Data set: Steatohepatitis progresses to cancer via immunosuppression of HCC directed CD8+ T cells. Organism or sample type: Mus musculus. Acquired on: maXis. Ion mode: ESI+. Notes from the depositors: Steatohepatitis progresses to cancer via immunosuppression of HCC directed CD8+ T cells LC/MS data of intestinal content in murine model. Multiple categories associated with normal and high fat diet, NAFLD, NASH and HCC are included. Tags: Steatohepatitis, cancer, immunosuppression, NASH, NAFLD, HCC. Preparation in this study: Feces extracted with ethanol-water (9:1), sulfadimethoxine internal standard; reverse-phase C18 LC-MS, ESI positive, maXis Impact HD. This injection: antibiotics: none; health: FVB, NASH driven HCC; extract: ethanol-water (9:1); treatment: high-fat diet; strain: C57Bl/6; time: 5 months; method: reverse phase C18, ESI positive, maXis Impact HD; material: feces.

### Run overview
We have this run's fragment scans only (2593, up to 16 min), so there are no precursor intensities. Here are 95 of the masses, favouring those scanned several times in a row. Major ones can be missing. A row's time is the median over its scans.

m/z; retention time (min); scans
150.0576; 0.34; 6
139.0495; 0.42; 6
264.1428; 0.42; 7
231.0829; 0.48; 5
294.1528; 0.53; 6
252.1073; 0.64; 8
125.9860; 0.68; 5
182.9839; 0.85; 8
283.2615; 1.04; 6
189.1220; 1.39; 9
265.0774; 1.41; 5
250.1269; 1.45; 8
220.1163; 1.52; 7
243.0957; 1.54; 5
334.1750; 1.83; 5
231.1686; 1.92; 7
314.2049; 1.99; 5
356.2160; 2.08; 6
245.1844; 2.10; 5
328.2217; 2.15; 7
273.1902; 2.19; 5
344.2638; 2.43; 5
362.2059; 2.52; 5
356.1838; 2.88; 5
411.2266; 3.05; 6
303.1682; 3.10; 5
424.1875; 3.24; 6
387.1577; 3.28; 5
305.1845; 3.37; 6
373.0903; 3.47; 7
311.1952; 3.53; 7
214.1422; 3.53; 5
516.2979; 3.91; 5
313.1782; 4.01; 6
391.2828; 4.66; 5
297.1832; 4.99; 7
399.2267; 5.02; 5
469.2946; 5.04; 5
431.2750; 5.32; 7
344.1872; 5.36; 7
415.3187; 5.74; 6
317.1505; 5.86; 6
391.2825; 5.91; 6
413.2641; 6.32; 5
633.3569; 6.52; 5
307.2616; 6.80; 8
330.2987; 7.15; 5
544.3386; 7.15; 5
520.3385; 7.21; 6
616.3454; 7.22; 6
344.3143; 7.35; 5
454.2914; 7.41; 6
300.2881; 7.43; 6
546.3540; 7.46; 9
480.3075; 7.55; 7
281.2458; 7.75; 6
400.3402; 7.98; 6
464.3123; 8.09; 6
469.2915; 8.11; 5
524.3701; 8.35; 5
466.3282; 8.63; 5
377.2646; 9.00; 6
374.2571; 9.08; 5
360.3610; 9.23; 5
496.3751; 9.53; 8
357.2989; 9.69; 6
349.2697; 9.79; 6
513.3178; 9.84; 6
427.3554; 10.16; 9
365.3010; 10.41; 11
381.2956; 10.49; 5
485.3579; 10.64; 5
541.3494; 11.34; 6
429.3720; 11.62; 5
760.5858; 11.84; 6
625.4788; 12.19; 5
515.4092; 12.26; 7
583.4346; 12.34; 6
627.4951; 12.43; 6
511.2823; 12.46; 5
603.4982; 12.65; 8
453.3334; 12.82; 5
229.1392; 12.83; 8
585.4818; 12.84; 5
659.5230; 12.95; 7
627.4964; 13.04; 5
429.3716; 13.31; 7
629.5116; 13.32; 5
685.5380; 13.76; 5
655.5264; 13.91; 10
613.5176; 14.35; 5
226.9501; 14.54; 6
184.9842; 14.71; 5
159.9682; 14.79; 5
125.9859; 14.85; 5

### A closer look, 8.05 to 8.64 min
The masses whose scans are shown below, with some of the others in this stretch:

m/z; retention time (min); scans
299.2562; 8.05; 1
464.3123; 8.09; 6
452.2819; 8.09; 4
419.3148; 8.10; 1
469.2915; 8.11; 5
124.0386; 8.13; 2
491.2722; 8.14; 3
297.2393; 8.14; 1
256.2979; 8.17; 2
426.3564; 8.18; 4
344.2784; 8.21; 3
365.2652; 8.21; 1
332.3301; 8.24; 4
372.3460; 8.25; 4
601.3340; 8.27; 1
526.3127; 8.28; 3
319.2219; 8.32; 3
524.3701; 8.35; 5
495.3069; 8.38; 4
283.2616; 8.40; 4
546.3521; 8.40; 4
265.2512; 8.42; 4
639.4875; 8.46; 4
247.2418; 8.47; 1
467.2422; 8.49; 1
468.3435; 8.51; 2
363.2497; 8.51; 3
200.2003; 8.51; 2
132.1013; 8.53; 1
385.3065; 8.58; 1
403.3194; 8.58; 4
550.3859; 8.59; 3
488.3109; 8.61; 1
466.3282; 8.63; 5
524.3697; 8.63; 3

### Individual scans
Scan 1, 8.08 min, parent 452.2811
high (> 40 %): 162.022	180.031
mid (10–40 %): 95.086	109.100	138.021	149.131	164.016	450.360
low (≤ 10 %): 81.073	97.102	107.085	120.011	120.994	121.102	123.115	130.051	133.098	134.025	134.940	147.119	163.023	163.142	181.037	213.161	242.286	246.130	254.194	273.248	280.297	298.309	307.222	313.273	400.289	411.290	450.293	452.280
[M+H]+ of C25H41NO4S; best candidate, uncertain: CC(=O)NC(CS(=O)CC=C(C)CCC=C(C)CCC=C(C)CCC=C(C)C)C(=O)O. (p = 0.52).
Candidates for C25H41NO4S [M+H]+, with the chance of each:
  CC(=O)NC(CS(=O)CC=C(C)CCC=C(C)CCC=C(C)CCC=C(C)C)C(=O)O 52%
  something else 48%
Peak formulas, by exact mass:
  95.086 C7H11+
  97.102 C7H13+
  107.085 C8H11+
  109.100 C8H13+
  120.011 C3H6NO2S+
  120.994 C3H5O3S+
  121.102 C9H13+
  123.115 C9H15+
  130.051 C5H8NO3+
  134.025 C4H8NO2S+
  138.021 C3H8NO3S+
  147.119 C8H19S+
  149.131 C11H17+
  162.022 C5H8NO3S+
  164.016 C8H6NOS+
  180.031 C5H10NO4S+
  254.194 C15H28NS+ (loss of C10H14O4)
  280.297 C19H38N+ (loss of C6H4O4S)
  452.280 precursor

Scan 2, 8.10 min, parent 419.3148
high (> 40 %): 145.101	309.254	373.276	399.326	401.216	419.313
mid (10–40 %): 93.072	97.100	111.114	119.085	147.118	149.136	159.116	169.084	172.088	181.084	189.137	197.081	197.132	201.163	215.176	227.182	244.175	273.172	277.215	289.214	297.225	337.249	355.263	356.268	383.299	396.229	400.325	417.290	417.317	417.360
Best ion formula, uncertain: C26H43O4+.

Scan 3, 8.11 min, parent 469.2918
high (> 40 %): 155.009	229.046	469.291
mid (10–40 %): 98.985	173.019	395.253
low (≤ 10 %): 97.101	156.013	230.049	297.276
Lipid LPG O-16:1 (C22H45O8P, [M+H]+); chains and positions are not fixed. (p = 0.94).
Peak formulas, by exact mass:
  98.985 H4O4P+
  155.009 C3H8O5P+
  173.019 C3H10O6P+
  297.276 C19H37O2+ (loss of C3H9O6P)
  395.253 C19H40O6P+ (loss of C3H6O2)
  469.291 precursor

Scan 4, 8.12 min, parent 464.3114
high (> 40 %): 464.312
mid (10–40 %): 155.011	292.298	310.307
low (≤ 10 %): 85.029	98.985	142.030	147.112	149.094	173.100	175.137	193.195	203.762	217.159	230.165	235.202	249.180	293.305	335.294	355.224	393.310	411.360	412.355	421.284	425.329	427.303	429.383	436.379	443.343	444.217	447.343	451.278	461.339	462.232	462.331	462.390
A weak lead: LPE O-18:2, C23H46NO6P, [M+H]+. This scan alone may not settle the call. (p = 0.69).
Peak formulas, by exact mass:
  85.029 C4H5O2+
  98.985 H4O4P+
  149.094 C10H13O+
  193.195 C14H25+
  217.159 C15H21O+
  235.202 C16H27O+
  292.298 C20H38N+ (loss of C3H9O6P)
  310.307 C20H40NO+ (loss of C3H7O5P)
  335.294 C22H39O2+
  355.224 C16H36O6P+ (loss of C7H11N)
  393.310 C21H46O4P+ (loss of C2HNO2)
  464.312 precursor

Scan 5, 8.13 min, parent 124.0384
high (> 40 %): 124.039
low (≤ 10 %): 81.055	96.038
The ion is C6H6NO2+. This scan alone may not settle the call.

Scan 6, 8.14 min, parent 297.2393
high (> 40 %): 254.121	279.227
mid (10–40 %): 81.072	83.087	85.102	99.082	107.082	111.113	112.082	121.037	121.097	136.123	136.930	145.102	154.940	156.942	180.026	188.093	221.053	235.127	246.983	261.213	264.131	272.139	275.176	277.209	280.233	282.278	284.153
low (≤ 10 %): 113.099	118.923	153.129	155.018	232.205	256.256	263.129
Best ion formula, uncertain: C18H33O3+. This scan alone may not settle the call. Much of the strong signal is not assigned to this ion.

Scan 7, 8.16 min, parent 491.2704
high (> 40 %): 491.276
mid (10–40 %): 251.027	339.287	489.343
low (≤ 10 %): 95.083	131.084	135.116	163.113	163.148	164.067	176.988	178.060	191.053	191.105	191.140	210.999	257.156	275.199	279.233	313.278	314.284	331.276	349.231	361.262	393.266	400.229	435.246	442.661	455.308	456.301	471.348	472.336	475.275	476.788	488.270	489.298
Comes out with scan 3, and together they fit one molecule, C22H45O8P, as [M+H]+ there and [M+Na]+ here. A weak lead: LPG O-16:1, C22H45O8P, [M+Na]+. This scan alone may not settle the call. (p = 0.51).
Peak formulas, by exact mass:
  135.116 C10H15+
  163.148 C12H19+
  279.233 C18H31O2+
  491.276 precursor

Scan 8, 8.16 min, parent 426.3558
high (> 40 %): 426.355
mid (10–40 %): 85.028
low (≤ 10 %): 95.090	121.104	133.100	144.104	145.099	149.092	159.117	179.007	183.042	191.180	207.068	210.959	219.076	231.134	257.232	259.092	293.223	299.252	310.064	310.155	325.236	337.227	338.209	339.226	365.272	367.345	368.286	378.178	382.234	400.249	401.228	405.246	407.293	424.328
The ion is C25H48NO4+. (p = 0.96). Likely class: Fatty Acyls. This scan alone may not settle the call.
Peak formulas, by exact mass:
  85.028 C4H5O2+
  133.100 C10H13+
  145.099 C11H13+
  159.117 C12H15+
  325.236 C19H33O4+ (loss of C6H15N)
  426.355 precursor

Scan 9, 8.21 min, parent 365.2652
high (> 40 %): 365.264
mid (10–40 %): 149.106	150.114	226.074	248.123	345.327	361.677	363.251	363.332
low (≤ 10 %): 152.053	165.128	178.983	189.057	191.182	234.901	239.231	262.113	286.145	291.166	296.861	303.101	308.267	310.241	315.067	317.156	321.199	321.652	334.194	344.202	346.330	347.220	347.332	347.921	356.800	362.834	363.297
Best ion formula, uncertain: C20H38NaO4+. This ion alone may not settle the call.

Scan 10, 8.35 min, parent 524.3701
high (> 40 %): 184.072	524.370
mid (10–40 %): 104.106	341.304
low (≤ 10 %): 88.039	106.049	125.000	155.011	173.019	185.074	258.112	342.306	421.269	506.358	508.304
LPC 18:0, C26H54NO7P, [M+H]+; lysophosphatidylcholine by its class-specific fragments. The spectrum gives chain length, not branching or attachment site.
Peak formulas, by exact mass:
  88.039 C3H6NO2+
  104.106 C5H14NO+
  106.049 C3H8NO3+
  125.000 C2H6O4P+
  173.019 C3H10O6P+
  184.072 C5H15NO4P+
  341.304 C21H41O3+ (loss of C5H14NO4P)
  421.269 C21H42O6P+ (loss of C5H13NO)
  506.358 C26H53NO6P+ (loss of H2O)
  524.370 precursor

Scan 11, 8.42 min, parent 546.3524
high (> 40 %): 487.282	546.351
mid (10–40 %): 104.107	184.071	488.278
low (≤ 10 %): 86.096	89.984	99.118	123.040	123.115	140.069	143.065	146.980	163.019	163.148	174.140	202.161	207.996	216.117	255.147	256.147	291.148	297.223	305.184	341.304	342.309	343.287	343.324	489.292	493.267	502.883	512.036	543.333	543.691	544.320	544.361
Appears at about the same time as scan 10, and the two masses fit one molecule, C26H54NO7P, as [M+H]+ there and [M+Na]+ here. C26H54NO7P, [M+Na]+: LPC 18:0 or an isomer (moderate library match). The spectrum gives chain length, not branching or attachment site. Belongs to lysophosphatidylcholine.
Peak formulas, by exact mass:
  86.096 C5H12N+
  104.107 C5H14NO+
  146.980 C2H5NaO4P+
  341.304 C21H41O3+
  487.282 C23H45NaO7P+ (loss of C3H9N)
  546.351 precursor

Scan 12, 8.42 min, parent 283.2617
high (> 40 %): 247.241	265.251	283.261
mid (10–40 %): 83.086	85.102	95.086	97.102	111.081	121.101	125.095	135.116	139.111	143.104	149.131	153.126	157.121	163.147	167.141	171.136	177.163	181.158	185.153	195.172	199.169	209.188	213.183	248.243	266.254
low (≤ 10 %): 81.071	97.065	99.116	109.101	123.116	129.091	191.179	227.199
The ion is C18H35O2+. (p = 1.00).
Peak formulas, by exact mass:
  83.086 C6H11+
  85.102 C6H13+ (loss of C12H22O2)
  95.086 C7H11+ (loss of C11H24O2)
  97.065 C6H9O+ (loss of C12H26O)
  97.102 C7H13+ (loss of C11H22O2)
  99.116 C7H15+ (loss of C11H20O2)
  109.101 C8H13+ (loss of C10H22O2)
  111.081 C7H11O+ (loss of C11H24O)
  121.101 C9H13+
  123.116 C9H15+ (loss of C9H20O2)
  125.095 C8H13O+ (loss of C10H22O)
  129.091 C7H13O2+ (loss of C11H22)
  135.116 C10H15+
  139.111 C9H15O+ (loss of C9H20O)
  143.104 C8H15O2+ (loss of C10H20)
  149.131 C11H17+
  153.126 C10H17O+ (loss of C8H18O)
  157.121 C9H17O2+ (loss of C9H18)
  167.141 C11H19O+ (loss of C7H16O)
  171.136 C10H19O2+ (loss of C8H16)
  181.158 C12H21O+ (loss of C6H14O)
  185.153 C11H21O2+ (loss of C7H14)
  195.172 C13H23O+ (loss of C5H12O)
  199.169 C12H23O2+ (loss of C6H12)
  209.188 C14H25O+ (loss of C4H10O)
  213.183 C13H25O2+ (loss of C5H10)
  227.199 C14H27O2+ (loss of C4H8)
  247.241 C18H31+ (loss of 2 H2O)
  265.251 C18H33O+ (loss of H2O)
  283.261 precursor

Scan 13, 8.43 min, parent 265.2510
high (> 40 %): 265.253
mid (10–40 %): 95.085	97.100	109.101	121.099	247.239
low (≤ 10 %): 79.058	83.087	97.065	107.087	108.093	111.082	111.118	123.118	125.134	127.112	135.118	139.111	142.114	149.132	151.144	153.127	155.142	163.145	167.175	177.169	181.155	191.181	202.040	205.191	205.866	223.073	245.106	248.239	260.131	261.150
Best ion formula, uncertain: C18H33O+. (p = 0.80).
Peak formulas, by exact mass:
  83.087 C6H11+ (loss of C12H22O)
  95.085 C7H11+ (loss of C11H22O)
  97.065 C6H9O+ (loss of C12H24)
  97.100 C7H13+ (loss of C11H20O)
  109.101 C8H13+ (loss of C10H20O)
  121.099 C9H13+ (loss of C9H20O)
  127.112 C8H15O+ (loss of C10H18)
  139.111 C9H15O+ (loss of C9H18)
  149.132 C11H17+ (loss of C7H16O)
  153.127 C10H17O+ (loss of C8H16)
  155.142 C10H19O+ (loss of C8H14)
  163.145 C12H19+ (loss of C6H14O)
  247.239 C18H31+ (loss of H2O)
  265.253 precursor

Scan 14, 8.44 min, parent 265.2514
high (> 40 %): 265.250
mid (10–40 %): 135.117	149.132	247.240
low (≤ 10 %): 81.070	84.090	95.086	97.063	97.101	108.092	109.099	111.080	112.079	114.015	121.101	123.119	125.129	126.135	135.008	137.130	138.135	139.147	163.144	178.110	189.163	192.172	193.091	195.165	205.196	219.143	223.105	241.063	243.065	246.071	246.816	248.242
The ion is C18H33O+. (p = 0.98).
Peak formulas, by exact mass:
  81.070 C6H9+ (loss of C12H24O)
  95.086 C7H11+ (loss of C11H22O)
  97.063 C6H9O+ (loss of C12H24)
  97.101 C7H13+ (loss of C11H20O)
  111.080 C7H11O+ (loss of C11H22)
  121.101 C9H13+ (loss of C9H20O)
  135.117 C10H15+ (loss of C8H18O)
  137.130 C10H17+ (loss of C8H16O)
  139.147 C10H19+ (loss of C8H14O)
  149.132 C11H17+ (loss of C7H16O)
  205.196 C15H25+ (loss of C3H8O)
  247.240 C18H31+ (loss of H2O)
  265.250 precursor

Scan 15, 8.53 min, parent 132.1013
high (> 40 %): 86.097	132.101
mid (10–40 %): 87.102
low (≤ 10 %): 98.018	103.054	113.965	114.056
Ion C6H14NO2+, likely [M+H]+ of C6H13NO2; structure open. (p = 0.97). Likely class: Carboxylic acids and derivatives.
Candidates for C6H13NO2 [M+H]+, with the chance of each:
  2-(propylamino)propanoic acid, CCCNC(C)C(=O)O 7%
  Leucine, CC(C)CC(N)C(=O)O 7%
  something else 86%
Peak formulas, by exact mass:
  86.097 C5H12N+ (loss of CH2O2)
  132.101 precursor

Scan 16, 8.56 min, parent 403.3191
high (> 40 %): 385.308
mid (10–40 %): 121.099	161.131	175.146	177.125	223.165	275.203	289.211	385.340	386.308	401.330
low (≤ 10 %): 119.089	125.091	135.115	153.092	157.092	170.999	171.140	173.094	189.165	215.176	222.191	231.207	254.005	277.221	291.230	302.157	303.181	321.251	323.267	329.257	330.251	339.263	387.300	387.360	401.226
The ion is C26H43O3+. (p = 0.93).
Peak formulas, by exact mass:
  121.099 C9H13+
  135.115 C10H15+
  153.092 C9H13O2+
  161.131 C12H17+
  173.094 C12H13O+
  175.146 C13H19+
  177.125 C12H17O+
  215.176 C16H23+ (loss of C10H20O3)
  231.207 C17H27+ (loss of C9H16O3)
  291.230 C19H31O2+ (loss of C7H12O)
  339.263 C24H35O+
  385.308 C26H41O2+ (loss of H2O)

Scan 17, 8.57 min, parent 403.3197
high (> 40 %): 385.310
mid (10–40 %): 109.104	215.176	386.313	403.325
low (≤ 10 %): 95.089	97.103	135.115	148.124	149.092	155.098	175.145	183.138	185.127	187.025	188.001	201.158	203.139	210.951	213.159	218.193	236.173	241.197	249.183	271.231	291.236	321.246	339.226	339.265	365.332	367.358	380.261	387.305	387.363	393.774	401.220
The ion is C26H43O3+. (p = 0.96).
Candidates for C26H42O3 [M+H]+, with the chance of each:
  CC(C)CCCC(C)C1CCC2C3=C(CCC21C)C1(C)CCC(O)CC1C(=O)O3 15%
  something else 85%
Peak formulas, by exact mass:
  135.115 C10H15+
  183.138 C11H19O2+
  249.183 C16H25O2+ (loss of C10H18O)
  339.265 C24H35O+
  385.310 C26H41O2+ (loss of H2O)

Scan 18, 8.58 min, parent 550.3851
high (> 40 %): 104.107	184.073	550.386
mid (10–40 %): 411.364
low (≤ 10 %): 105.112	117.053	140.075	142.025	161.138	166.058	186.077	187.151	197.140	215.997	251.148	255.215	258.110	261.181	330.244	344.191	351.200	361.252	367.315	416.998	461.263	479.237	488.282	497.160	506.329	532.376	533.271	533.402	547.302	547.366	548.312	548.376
[M+H]+ of LPC 20:1, C28H56NO7P (rule-based lipid annotation).
Peak formulas, by exact mass:
  104.107 C5H14NO+
  142.025 C2H9NO4P+
  361.252 C19H38O4P+ (loss of C9H19NO3)
  367.315 C23H43O3+ (loss of C5H14NO4P)
  532.376 C28H55NO6P+ (loss of H2O)
  550.386 precursor

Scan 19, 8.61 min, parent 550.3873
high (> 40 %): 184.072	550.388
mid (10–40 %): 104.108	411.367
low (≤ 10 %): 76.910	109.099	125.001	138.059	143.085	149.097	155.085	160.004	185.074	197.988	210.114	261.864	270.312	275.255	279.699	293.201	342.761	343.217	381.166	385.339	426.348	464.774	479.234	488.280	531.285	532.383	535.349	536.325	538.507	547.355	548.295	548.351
lysophosphatidylcholine; LPC 20:1; C28H56NO7P; [M+H]+. The chain is known only by its carbons and double bonds.
Peak formulas, by exact mass:
  104.108 C5H14NO+
  109.099 C8H13+
  125.001 C2H6O4P+
  143.085 C11H11+
  155.085 C12H11+
  184.072 C5H15NO4P+
  270.312 C18H40N+
  275.255 C16H35O3+
  550.388 precursor

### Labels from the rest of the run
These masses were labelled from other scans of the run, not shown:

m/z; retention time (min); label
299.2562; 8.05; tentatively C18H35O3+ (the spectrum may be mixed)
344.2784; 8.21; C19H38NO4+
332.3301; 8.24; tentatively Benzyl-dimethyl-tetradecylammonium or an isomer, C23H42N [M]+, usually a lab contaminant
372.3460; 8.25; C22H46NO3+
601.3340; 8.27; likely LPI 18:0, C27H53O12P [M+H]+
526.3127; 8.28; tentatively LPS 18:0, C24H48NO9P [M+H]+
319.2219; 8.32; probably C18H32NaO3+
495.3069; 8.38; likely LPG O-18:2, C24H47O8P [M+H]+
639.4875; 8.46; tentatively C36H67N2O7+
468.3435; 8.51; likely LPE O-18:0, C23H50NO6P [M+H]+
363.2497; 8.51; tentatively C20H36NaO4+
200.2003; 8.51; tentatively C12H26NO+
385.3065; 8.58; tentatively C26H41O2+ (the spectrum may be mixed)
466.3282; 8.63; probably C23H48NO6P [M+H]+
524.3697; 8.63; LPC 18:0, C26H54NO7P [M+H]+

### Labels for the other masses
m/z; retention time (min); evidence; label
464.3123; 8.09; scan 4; tentatively LPE O-18:2, C23H46NO6P [M+H]+
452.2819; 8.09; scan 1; tentatively CC(=O)NC(CS(=O)CC=C(C)CCC=C(C)CCC=C(C)CCC=C(C)C)C(=O)O, C25H41NO4S [M+H]+
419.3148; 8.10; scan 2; tentatively C26H43O4+
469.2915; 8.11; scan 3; LPG O-16:1, C22H45O8P [M+H]+
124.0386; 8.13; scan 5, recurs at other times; probably C6H6NO2+ (perhaps background, or a peak's tail)
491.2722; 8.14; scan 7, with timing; probably [M+Na]+ of the molecule that gives 469.2915 (LPG O-16:1)
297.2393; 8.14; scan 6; tentatively C18H33O3+ (the spectrum may be mixed)
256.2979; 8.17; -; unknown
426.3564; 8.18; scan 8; probably C25H48NO4+
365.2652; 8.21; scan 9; tentatively C20H38NaO4+
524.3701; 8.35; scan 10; LPC 18:0, C26H54NO7P [M+H]+
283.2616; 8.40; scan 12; C18H35O2+
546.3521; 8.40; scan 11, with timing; probably [M+Na]+ of the molecule that gives 524.3701 (LPC 18:0)
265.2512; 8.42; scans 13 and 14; tentatively C18H33O+
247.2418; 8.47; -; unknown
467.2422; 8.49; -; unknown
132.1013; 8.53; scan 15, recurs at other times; probably C6H13NO2 [M+H]+ (perhaps background, or a peak's tail)
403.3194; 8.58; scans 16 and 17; C26H43O3+
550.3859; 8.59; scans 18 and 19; LPC 20:1, C28H56NO7P [M+H]+
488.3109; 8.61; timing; probably [M+Na]+ of the molecule that gives 466.3282 (C23H48NO6P)

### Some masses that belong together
- At 8.11 min, 2 masses probably come from one molecule, LPG O-16:1 (C22H45O8P): 469.2915 [M+H]+ and 491.2722 [M+Na]+.
- At 8.35 min, 2 masses probably come from one molecule, LPC 18:0 (C26H54NO7P): 524.3701 [M+H]+ and 546.3521 [M+Na]+.
- At 8.63 min, 2 masses probably come from one molecule, C23H48NO6P: 466.3282 [M+H]+ and 488.3109 [M+Na]+.